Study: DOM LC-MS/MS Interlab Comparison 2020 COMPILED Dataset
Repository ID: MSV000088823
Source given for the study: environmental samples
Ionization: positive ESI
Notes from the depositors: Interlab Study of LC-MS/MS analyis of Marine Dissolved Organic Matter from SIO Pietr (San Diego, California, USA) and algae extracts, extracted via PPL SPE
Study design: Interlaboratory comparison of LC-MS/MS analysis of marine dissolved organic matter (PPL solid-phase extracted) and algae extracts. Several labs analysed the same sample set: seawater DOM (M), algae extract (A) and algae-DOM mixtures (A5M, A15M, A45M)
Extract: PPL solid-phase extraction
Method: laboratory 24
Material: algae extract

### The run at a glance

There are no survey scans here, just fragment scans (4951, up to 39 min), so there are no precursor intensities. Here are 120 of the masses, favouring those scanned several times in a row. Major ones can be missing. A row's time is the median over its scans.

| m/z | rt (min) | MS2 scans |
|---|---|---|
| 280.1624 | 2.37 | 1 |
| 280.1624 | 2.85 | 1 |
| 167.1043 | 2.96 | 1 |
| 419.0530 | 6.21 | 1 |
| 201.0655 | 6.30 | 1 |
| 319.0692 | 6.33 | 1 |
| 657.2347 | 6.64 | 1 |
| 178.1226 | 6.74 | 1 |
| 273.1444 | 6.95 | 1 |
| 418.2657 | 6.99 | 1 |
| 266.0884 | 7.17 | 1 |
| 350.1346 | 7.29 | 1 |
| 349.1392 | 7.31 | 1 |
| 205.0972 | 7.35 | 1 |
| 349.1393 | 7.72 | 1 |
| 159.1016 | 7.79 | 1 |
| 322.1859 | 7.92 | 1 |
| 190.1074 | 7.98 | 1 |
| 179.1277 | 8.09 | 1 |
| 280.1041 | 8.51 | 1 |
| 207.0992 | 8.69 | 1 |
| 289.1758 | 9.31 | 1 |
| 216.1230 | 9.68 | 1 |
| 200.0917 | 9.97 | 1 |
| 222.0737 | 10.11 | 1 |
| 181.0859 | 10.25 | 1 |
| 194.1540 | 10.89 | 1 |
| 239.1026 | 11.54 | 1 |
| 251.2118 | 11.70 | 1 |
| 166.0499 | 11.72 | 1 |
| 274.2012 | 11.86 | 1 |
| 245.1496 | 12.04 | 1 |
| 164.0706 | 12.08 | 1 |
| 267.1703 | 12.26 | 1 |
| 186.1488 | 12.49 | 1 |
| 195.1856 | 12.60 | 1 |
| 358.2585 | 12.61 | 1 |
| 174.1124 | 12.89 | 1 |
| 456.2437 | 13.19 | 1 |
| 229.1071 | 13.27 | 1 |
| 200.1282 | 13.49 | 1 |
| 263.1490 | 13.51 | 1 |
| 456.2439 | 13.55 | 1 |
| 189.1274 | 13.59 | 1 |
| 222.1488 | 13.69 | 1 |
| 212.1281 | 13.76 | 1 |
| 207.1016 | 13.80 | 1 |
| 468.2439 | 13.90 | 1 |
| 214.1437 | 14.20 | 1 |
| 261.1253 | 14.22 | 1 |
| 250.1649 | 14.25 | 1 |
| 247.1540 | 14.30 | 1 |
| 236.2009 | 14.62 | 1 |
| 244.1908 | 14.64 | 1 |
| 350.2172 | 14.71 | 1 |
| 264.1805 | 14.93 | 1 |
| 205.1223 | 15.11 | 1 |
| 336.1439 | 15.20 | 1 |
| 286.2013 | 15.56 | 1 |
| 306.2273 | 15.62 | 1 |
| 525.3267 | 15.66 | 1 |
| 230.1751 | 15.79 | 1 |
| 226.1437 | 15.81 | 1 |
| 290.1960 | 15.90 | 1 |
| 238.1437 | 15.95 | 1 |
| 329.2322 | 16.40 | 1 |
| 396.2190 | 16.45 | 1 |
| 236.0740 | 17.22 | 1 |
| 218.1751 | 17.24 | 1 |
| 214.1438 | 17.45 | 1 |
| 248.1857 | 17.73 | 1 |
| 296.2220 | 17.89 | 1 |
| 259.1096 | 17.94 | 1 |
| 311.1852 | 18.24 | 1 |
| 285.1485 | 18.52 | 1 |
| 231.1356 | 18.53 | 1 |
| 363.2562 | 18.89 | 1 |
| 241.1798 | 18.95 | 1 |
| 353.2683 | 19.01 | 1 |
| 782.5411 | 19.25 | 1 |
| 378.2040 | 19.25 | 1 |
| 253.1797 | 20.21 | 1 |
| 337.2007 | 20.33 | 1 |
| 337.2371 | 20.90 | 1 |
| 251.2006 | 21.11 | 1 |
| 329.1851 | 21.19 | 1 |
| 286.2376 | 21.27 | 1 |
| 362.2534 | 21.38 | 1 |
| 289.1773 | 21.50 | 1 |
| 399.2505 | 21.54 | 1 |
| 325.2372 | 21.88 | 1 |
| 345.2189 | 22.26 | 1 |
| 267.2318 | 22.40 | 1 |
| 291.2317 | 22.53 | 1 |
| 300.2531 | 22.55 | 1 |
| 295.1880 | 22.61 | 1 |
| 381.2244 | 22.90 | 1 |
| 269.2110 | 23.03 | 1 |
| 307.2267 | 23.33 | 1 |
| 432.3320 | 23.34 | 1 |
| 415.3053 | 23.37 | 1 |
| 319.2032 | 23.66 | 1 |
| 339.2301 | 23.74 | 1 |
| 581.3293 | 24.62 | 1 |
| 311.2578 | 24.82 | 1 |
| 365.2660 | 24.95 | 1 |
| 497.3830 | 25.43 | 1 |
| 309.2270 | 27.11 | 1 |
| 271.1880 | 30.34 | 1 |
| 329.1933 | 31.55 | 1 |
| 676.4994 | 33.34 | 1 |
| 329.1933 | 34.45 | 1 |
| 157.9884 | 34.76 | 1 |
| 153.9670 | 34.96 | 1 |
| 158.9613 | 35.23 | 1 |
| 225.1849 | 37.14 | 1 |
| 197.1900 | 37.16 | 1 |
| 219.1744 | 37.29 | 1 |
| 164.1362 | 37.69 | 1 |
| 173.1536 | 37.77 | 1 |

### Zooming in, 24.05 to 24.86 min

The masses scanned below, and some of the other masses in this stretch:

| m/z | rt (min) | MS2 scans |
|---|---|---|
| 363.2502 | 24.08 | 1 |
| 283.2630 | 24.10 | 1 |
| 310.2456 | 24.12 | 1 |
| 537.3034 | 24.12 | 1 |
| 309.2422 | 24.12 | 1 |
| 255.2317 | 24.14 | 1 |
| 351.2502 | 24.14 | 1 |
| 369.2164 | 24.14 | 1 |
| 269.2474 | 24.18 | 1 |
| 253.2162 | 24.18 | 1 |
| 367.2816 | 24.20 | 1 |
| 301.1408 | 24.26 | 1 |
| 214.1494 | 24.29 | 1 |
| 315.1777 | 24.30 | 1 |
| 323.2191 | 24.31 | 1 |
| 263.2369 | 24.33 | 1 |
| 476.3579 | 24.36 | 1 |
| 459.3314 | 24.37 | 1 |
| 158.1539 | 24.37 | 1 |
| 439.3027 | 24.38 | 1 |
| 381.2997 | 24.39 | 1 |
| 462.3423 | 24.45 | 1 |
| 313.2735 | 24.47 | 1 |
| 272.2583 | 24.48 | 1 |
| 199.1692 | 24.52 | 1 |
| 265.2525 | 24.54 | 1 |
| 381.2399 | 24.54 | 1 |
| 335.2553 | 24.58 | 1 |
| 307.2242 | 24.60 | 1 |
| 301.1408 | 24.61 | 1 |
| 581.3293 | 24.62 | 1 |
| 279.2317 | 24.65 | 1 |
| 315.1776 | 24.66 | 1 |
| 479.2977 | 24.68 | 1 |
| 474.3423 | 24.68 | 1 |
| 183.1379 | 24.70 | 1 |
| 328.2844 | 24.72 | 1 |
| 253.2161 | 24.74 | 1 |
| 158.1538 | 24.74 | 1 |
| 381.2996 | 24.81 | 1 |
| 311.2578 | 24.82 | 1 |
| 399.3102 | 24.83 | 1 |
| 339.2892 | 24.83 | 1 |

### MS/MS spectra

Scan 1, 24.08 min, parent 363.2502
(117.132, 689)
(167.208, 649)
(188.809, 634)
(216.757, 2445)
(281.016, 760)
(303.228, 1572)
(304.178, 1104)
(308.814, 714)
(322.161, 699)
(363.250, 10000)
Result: Ion formula probably C20H36NaO4+. A better scan would help confirm this.

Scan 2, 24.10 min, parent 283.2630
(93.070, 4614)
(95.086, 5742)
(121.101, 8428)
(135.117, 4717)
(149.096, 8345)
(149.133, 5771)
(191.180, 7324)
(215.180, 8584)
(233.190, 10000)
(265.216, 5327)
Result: C18H35O2+; most likely C18H34O2 as [M+H]+. No structure assigned. Estimated probability 0.86.
Peak formulas, by exact mass: m/z 149.133 C11H17+; m/z 135.117 C10H15+; m/z 95.086 C7H11+ loss of C11H24O2; m/z 93.070 C7H9+

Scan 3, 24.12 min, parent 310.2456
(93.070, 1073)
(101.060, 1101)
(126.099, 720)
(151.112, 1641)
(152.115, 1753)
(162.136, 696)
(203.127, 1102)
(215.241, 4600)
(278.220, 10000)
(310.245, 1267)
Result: Ion formula C19H33O3+; adduct and structure open. What was isolated is the M+1 isotope of that ion.

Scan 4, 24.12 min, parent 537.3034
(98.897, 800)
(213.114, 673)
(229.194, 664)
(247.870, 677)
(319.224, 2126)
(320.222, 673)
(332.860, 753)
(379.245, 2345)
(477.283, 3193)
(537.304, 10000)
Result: C27H46NaO9+; most likely C27H46O9 as [M+Na]+. No structure assigned. Estimated probability 0.79.
Peak formulas, by exact mass: m/z 537.304 precursor; m/z 477.283 C25H42NaO7+ loss of C2H4O2; m/z 379.245 C20H36NaO5+ loss of C7H10O4; m/z 319.224 C18H32NaO3+

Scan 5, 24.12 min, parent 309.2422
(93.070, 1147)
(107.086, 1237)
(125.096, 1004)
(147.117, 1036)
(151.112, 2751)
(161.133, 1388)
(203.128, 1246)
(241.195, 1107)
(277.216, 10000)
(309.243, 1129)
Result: Probably FA 18:3;O methyl ester, C19H32O3, as [M+H]+. Estimated probability 0.75.
Peak formulas, by exact mass: m/z 309.243 precursor; m/z 277.216 C18H29O2+ loss of CH4O; m/z 241.195 C18H25+; m/z 161.133 C12H17+ loss of C7H16O3; m/z 151.112 C10H15O+ loss of C9H18O2; m/z 147.117 C11H15+ loss of C8H18O3; m/z 125.096 C8H13O+ loss of C11H20O2; m/z 107.086 C8H11+; m/z 93.070 C7H9+

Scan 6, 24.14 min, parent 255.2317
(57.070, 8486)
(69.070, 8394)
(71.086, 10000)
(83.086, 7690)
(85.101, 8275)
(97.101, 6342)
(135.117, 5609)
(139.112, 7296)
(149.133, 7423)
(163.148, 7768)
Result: Ion formula C16H31O2+; adduct and structure open. Estimated probability 1.00.
Peak formulas, by exact mass: m/z 139.112 C9H15O+ loss of C7H16O; m/z 135.117 C10H15+; m/z 97.101 C7H13+ loss of C9H18O2; m/z 85.101 C6H13+ loss of C10H18O2; m/z 83.086 C6H11+ loss of C10H20O2; m/z 71.086 C5H11+ loss of C11H20O2; m/z 69.070 C5H9+ loss of C11H22O2; m/z 57.070 C4H9+ loss of C12H22O2

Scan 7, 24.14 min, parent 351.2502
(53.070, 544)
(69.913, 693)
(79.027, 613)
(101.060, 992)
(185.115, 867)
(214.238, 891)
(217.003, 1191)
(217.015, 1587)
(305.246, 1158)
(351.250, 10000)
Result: Ion formula C19H36NaO4+; adduct and structure open. This ion alone may not settle the call.

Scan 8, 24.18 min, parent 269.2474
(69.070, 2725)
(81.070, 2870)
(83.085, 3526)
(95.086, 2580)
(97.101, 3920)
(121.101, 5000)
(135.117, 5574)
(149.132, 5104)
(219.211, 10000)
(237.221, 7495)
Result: Ion formula C17H33O2+; adduct and structure open. Estimated probability 1.00. Likely class: Fatty Acyls.
Peak formulas, by exact mass: m/z 237.221 C16H29O+ loss of CH4O; m/z 219.211 C16H27+; m/z 135.117 C10H15+; m/z 97.101 C7H13+ loss of C10H20O2; m/z 95.086 C7H11+ loss of C10H22O2; m/z 83.085 C6H11+ loss of C11H22O2; m/z 81.070 C6H9+ loss of C11H24O2; m/z 69.070 C5H9+
Ranked candidates for C17H34O3 [M+H-H2O]+: methyl 7-hydroxyhexadecanoate, CCCCCCCCCC(O)CCCCCC(=O)OC 0.07; methyl 10-hydroxyhexadecanoate, CCCCCCC(O)CCCCCCCCC(=O)OC 0.07; methyl 8-hydroxyhexadecanoate, CCCCCCCCC(O)CCCCCCC(=O)OC 0.06; methyl 6-hydroxyhexadecanoate, CCCCCCCCCCC(O)CCCCC(=O)OC 0.05; methyl 9-hydroxyhexadecanoate, CCCCCCCC(O)CCCCCCCC(=O)OC 0.03; none of these 0.72

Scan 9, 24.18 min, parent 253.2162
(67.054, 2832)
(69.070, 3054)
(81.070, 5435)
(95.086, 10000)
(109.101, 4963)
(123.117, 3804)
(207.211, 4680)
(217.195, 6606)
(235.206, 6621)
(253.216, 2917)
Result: Ion formula C16H29O2+; adduct and structure open. Estimated probability 1.00.
Peak formulas, by exact mass: m/z 253.216 precursor; m/z 235.206 C16H27O+ loss of H2O; m/z 217.195 C16H25+ loss of 2 H2O; m/z 207.211 C15H27+ loss of CH2O2; m/z 123.117 C9H15+ loss of C7H14O2; m/z 109.101 C8H13+ loss of C8H16O2; m/z 95.086 C7H11+ loss of C9H18O2; m/z 81.070 C6H9+ loss of C10H20O2; m/z 69.070 C5H9+ loss of C11H20O2; m/z 67.054 C5H7+ loss of C11H22O2

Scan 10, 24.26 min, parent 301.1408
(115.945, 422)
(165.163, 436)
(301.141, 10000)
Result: Ion formula C16H22NaO4+; adduct and structure open. This ion alone may not settle the call.

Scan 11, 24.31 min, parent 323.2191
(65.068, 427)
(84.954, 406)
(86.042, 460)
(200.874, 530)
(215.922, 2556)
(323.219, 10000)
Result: Ion formula C17H32NaO4+; adduct and structure open. This ion alone may not settle the call.

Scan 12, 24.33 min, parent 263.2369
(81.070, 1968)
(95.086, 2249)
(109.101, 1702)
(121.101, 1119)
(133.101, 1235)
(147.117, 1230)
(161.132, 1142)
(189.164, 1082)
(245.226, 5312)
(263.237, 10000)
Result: A weak lead: FA 18:2, C18H32O2, [M+H-H2O]+. Estimated probability 0.66.
Peak formulas, by exact mass: m/z 263.237 precursor; m/z 245.226 C18H29+ loss of H2O; m/z 189.164 C14H21+ loss of C4H10O; m/z 161.132 C12H17+ loss of C6H14O; m/z 147.117 C11H15+ loss of C7H16O; m/z 133.101 C10H13+ loss of C8H18O; m/z 109.101 C8H13+ loss of C10H18O; m/z 95.086 C7H11+ loss of C11H20O; m/z 81.070 C6H9+ loss of C12H22O

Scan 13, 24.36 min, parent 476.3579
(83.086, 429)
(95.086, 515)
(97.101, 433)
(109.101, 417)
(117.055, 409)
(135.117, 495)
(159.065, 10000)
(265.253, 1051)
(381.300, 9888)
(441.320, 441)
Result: Ion formula probably C25H50NO7+.
Peak formulas, by exact mass: m/z 441.320 C25H45O6+ loss of H2O + NH3; m/z 381.300 C23H41O4+; m/z 265.253 C18H33O+; m/z 159.065 C7H11O4+; m/z 135.117 C10H15+; m/z 117.055 C5H9O3+; m/z 109.101 C8H13+; m/z 97.101 C7H13+; m/z 95.086 C7H11+; m/z 83.086 C6H11+

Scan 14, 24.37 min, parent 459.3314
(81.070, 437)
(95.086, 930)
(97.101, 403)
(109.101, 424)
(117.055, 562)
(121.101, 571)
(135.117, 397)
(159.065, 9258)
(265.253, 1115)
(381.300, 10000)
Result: Ion formula probably C25H47O7+.
Peak formulas, by exact mass: m/z 381.300 C23H41O4+ loss of C2H6O3; m/z 265.253 C18H33O+ loss of C7H14O6; m/z 159.065 C7H11O4+; m/z 117.055 C5H9O3+; m/z 109.101 C8H13+; m/z 97.101 C7H13+; m/z 95.086 C7H11+; m/z 81.070 C6H9+

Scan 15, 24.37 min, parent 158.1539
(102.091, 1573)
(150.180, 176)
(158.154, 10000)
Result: C9H20NO+; most likely C9H19NO as [M+H]+. No structure assigned. A better scan would help confirm this. Estimated probability 0.86.
Peak formulas, by exact mass: m/z 158.154 precursor; m/z 102.091 C5H12NO+ loss of C4H8
Ranked candidates for C9H19NO [M+H]+: N-tert-butyl-2,2-dimethylpropanamide, CC(C)(C)NC(=O)C(C)(C)C 0.08; N,N-dibutylformamide, CCCCN(C=O)CCCC 0.03; 3-(tert-butylamino)pentan-2-one, CCC(NC(C)(C)C)C(C)=O 0.03; none of these 0.86

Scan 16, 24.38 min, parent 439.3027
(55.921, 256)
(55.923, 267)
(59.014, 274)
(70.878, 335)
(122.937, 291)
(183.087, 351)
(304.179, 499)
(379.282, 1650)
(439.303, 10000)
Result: Mass differences fit C2H4O2 to 379.282.

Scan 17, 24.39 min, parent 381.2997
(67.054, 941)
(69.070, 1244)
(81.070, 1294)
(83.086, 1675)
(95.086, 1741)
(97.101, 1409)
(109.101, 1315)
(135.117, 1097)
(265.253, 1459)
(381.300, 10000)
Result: Ion formula C23H41O4+; adduct and structure open. Estimated probability 1.00. Likely class: Glycerolipids.
Peak formulas, by exact mass: m/z 381.300 precursor; m/z 265.253 C18H33O+ loss of C5H8O3; m/z 135.117 C10H15+; m/z 109.101 C8H13+; m/z 97.101 C7H13+; m/z 95.086 C7H11+; m/z 83.086 C6H11+; m/z 81.070 C6H9+; m/z 69.070 C5H9+; m/z 67.054 C5H7+

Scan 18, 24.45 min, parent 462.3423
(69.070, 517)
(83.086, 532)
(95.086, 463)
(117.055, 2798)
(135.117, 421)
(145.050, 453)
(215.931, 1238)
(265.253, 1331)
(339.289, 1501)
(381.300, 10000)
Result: C24H48NO7+; most likely C24H44O7 as [M+NH4]+. No structure assigned. Estimated probability 0.83.
Peak formulas, by exact mass: m/z 381.300 C23H41O4+; m/z 339.289 C21H39O3+ loss of C3H9NO4; m/z 265.253 C18H33O+ loss of C6H15NO6; m/z 145.050 C6H9O4+; m/z 135.117 C10H15+; m/z 117.055 C5H9O3+; m/z 95.086 C7H11+; m/z 83.086 C6H11+; m/z 69.070 C5H9+

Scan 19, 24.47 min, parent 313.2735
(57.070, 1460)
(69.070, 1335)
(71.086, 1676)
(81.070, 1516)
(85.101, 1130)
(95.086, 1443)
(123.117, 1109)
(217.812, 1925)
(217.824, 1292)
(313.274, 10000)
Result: Ion formula C19H37O3+; adduct and structure open. Estimated probability 1.00.
Peak formulas, by exact mass: m/z 313.274 precursor; m/z 123.117 C9H15+ loss of C10H22O3; m/z 95.086 C7H11+; m/z 85.101 C6H13+; m/z 81.070 C6H9+; m/z 71.086 C5H11+; m/z 69.070 C5H9+; m/z 57.070 C4H9+

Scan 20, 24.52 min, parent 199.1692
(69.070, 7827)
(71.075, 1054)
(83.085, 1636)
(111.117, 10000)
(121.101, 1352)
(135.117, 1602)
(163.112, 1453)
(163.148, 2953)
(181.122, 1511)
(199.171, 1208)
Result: Ion formula C12H23O2+; adduct and structure open. Estimated probability 1.00.
Peak formulas, by exact mass: m/z 199.171 precursor; m/z 163.148 C12H19+ loss of 2 H2O; m/z 135.117 C10H15+; m/z 111.117 C8H15+ loss of C4H8O2; m/z 83.085 C6H11+ loss of C6H12O2; m/z 69.070 C5H9+ loss of C7H14O2

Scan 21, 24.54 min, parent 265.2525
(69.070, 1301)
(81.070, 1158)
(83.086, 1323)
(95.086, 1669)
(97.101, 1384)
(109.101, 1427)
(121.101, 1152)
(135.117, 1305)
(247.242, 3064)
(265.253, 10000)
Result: Ion formula C18H33O+; adduct and structure open. Estimated probability 1.00. Likely class: Fatty Acyls.
Peak formulas, by exact mass: m/z 265.253 precursor; m/z 247.242 C18H31+ loss of H2O; m/z 135.117 C10H15+ loss of C8H18O; m/z 109.101 C8H13+ loss of C10H20O; m/z 97.101 C7H13+ loss of C11H20O; m/z 95.086 C7H11+ loss of C11H22O; m/z 83.086 C6H11+ loss of C12H22O; m/z 81.070 C6H9+ loss of C12H24O; m/z 69.070 C5H9+ loss of C13H24O

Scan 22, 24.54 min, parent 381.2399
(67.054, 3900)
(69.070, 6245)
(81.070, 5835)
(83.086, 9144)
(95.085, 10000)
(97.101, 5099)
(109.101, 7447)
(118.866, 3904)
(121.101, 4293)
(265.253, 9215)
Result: C20H38KO4+; most likely C20H38O4 as [M+K]+. No structure assigned. This ion alone may not settle the call. Estimated probability 0.75.
Peak formulas, by exact mass: m/z 265.253 C18H33O+ loss of C2H5KO3; m/z 109.101 C8H13+; m/z 97.101 C7H13+; m/z 95.085 C7H11+; m/z 83.086 C6H11+; m/z 81.070 C6H9+; m/z 69.070 C5H9+; m/z 67.054 C5H7+

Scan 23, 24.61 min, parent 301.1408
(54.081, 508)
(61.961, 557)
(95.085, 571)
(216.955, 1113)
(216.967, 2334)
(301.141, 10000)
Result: Ion formula C16H22NaO4+; adduct and structure open. This ion alone may not settle the call.

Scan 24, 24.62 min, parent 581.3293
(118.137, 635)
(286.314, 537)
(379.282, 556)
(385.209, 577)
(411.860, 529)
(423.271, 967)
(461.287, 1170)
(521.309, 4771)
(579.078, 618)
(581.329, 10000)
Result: Mass differences fit C2H4O2 to 521.309.

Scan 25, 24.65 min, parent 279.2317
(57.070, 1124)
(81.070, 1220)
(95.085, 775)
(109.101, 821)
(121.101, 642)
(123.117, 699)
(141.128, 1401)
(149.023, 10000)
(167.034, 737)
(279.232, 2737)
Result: Ion formula C18H31O2+; adduct and structure open. Much of the strong signal is not assigned to this ion.

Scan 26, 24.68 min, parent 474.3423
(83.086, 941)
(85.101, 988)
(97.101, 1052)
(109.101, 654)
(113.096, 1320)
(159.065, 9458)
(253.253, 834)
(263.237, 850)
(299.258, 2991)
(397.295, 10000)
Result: Ion formula probably C25H48NO7+.
Peak formulas, by exact mass: m/z 397.295 C23H41O5+ loss of C2H7NO2; m/z 299.258 C18H35O3+ loss of C7H13NO4; m/z 263.237 C18H31O+; m/z 253.253 C17H33O+; m/z 159.065 C7H11O4+; m/z 113.096 C7H13O+; m/z 109.101 C8H13+; m/z 97.101 C7H13+; m/z 85.101 C6H13+; m/z 83.086 C6H11+

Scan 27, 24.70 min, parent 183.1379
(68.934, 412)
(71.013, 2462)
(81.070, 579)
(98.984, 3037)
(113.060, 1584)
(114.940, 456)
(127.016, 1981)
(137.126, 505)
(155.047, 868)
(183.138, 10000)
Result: Ion formula probably C11H19O2+. The call may need more than this one scan.

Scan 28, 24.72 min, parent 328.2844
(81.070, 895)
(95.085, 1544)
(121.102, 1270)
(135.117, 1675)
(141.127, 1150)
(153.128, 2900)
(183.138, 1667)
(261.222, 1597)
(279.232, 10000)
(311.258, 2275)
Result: C19H38NO3+; most likely C19H34O3 as [M+NH4]+. No structure assigned. Estimated probability 0.78. Likely class: Fatty Acyls.
Peak formulas, by exact mass: m/z 311.258 C19H35O3+ loss of NH3; m/z 279.232 C18H31O2+; m/z 261.222 C18H29O+; m/z 183.138 C11H19O2+ loss of C8H19NO; m/z 153.128 C10H17O+ loss of C9H21NO2; m/z 141.127 C9H17O+ loss of C10H21NO2; m/z 135.117 C10H15+; m/z 95.085 C7H11+; m/z 81.070 C6H9+

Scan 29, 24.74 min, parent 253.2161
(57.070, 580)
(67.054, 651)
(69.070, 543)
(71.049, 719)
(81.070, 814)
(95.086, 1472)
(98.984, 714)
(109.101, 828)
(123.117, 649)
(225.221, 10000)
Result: Ion formula C16H29O2+; adduct and structure open. Estimated probability 0.98.
Peak formulas, by exact mass: m/z 225.221 C15H29O+ loss of CO; m/z 123.117 C9H15+ loss of C7H14O2; m/z 109.101 C8H13+ loss of C8H16O2; m/z 95.086 C7H11+ loss of C9H18O2; m/z 81.070 C6H9+ loss of C10H20O2; m/z 71.049 C4H7O+ loss of C12H22O; m/z 69.070 C5H9+ loss of C11H20O2; m/z 67.054 C5H7+ loss of C11H22O2; m/z 57.070 C4H9+ loss of C12H20O2
Ranked candidates for C16H30O3 [M+H-H2O]+: 5-Oxohexadecanoic acid, CCCCCCCCCCCC(=O)CCCC(=O)O 0.18; none of these 0.82

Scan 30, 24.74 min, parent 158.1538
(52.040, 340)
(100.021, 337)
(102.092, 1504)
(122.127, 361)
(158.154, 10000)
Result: C9H20NO+; most likely C9H19NO as [M+H]+. No structure assigned. Estimated probability 0.93.
Peak formulas, by exact mass: m/z 158.154 precursor; m/z 102.092 C5H12NO+ loss of C4H8

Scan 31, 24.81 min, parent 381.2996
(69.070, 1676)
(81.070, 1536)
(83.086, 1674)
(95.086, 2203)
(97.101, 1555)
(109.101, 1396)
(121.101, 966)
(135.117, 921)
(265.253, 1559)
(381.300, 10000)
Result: Ion formula C23H41O4+; adduct and structure open. Estimated probability 1.00. Likely class: Glycerolipids.
Peak formulas, by exact mass: m/z 381.300 precursor; m/z 265.253 C18H33O+ loss of C5H8O3; m/z 135.117 C10H15+; m/z 109.101 C8H13+; m/z 97.101 C7H13+; m/z 95.086 C7H11+; m/z 83.086 C6H11+; m/z 81.070 C6H9+; m/z 69.070 C5H9+

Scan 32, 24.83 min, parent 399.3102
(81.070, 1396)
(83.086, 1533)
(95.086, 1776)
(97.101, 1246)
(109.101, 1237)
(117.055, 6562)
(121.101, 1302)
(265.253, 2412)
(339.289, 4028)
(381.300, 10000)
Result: Ion formula probably C23H43O5+.
Peak formulas, by exact mass: m/z 381.300 C23H41O4+ loss of H2O; m/z 339.289 C21H39O3+ loss of C2H4O2; m/z 265.253 C18H33O+ loss of C5H10O4; m/z 117.055 C5H9O3+; m/z 109.101 C8H13+; m/z 97.101 C7H13+; m/z 95.086 C7H11+; m/z 83.086 C6H11+; m/z 81.070 C6H9+

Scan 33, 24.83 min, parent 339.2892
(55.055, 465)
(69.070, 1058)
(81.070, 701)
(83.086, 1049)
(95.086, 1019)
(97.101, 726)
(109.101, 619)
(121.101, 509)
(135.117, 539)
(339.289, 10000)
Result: Ion formula C21H39O3+; adduct and structure open. Estimated probability 1.00. Likely class: Glycerolipids.
Peak formulas, by exact mass: m/z 339.289 precursor; m/z 135.117 C10H15+; m/z 109.101 C8H13+; m/z 97.101 C7H13+; m/z 95.086 C7H11+; m/z 83.086 C6H11+; m/z 81.070 C6H9+; m/z 69.070 C5H9+; m/z 55.055 C4H7+

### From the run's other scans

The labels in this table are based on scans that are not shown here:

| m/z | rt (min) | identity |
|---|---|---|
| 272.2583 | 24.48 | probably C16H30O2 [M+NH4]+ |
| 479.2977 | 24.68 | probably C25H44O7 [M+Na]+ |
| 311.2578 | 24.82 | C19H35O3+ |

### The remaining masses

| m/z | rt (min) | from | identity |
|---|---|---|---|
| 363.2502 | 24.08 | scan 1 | tentatively C20H36NaO4+ |
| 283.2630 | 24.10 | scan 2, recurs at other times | probably C18H34O2 [M+H]+ (perhaps background, or a peak's tail) |
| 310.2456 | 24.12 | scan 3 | perhaps an isotope peak of C19H33O3+ |
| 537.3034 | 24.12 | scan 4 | probably C27H46O9 [M+Na]+ |
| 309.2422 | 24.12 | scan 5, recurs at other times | likely FA 18:3;O methyl ester, C19H32O3 [M+H]+ (perhaps background, or a peak's tail) |
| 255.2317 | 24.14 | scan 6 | C16H31O2+ |
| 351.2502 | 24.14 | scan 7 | probably C19H36NaO4+ |
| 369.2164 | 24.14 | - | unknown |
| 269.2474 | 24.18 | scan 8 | C17H33O2+ |
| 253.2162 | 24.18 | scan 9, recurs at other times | C16H29O2+ (perhaps background, or a peak's tail) |
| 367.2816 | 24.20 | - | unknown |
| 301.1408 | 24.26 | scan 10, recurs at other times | probably C16H22NaO4+ (perhaps background, or a peak's tail) |
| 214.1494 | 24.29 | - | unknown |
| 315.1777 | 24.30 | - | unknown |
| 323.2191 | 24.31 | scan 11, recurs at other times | probably C17H32NaO4+ (perhaps background, or a peak's tail) |
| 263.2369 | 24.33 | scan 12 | tentatively FA 18:2, C18H32O2 [M+H-H2O]+ |
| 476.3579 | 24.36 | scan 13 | tentatively C25H50NO7+ |
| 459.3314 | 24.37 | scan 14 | tentatively C25H47O7+ |
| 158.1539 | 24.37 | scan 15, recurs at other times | probably C9H19NO [M+H]+ (perhaps background, or a peak's tail) |
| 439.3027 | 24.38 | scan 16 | unknown |
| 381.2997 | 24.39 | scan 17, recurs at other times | C23H41O4+ (perhaps background, or a peak's tail) |
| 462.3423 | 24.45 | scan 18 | probably C24H44O7 [M+NH4]+ |
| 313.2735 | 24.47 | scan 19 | C19H37O3+ |
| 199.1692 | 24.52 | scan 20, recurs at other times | C12H23O2+ (perhaps background, or a peak's tail) |
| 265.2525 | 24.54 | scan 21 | C18H33O+ |
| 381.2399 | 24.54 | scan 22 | probably C20H38O4 [M+K]+ |
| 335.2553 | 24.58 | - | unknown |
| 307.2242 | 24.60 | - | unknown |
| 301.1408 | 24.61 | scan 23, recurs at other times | probably C16H22NaO4+ (perhaps background, or a peak's tail) |
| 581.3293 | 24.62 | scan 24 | unknown |
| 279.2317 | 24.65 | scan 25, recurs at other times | probably C18H31O2+ (the spectrum may be mixed) (perhaps background, or a peak's tail) |
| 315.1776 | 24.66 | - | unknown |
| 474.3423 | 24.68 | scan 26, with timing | probably [M+NH4]+ of the molecule that gives 479.2977 (C25H44O7) |
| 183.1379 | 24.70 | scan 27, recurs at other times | tentatively C11H19O2+ (perhaps background, or a peak's tail) |
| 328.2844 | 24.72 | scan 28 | probably C19H34O3 [M+NH4]+ |
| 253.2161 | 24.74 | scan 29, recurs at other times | C16H29O2+ (perhaps background, or a peak's tail) |
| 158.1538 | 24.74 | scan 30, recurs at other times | probably C9H19NO [M+H]+ (perhaps background, or a peak's tail) |
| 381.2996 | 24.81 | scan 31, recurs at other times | C23H41O4+ (perhaps background, or a peak's tail) |
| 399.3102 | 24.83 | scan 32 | tentatively C23H43O5+ |
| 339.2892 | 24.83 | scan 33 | C21H39O3+ |

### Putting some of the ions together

- At 24.68 min, 2 masses probably come from one molecule, C25H44O7: 479.2977 [M+Na]+ and 474.3423 [M+NH4]+.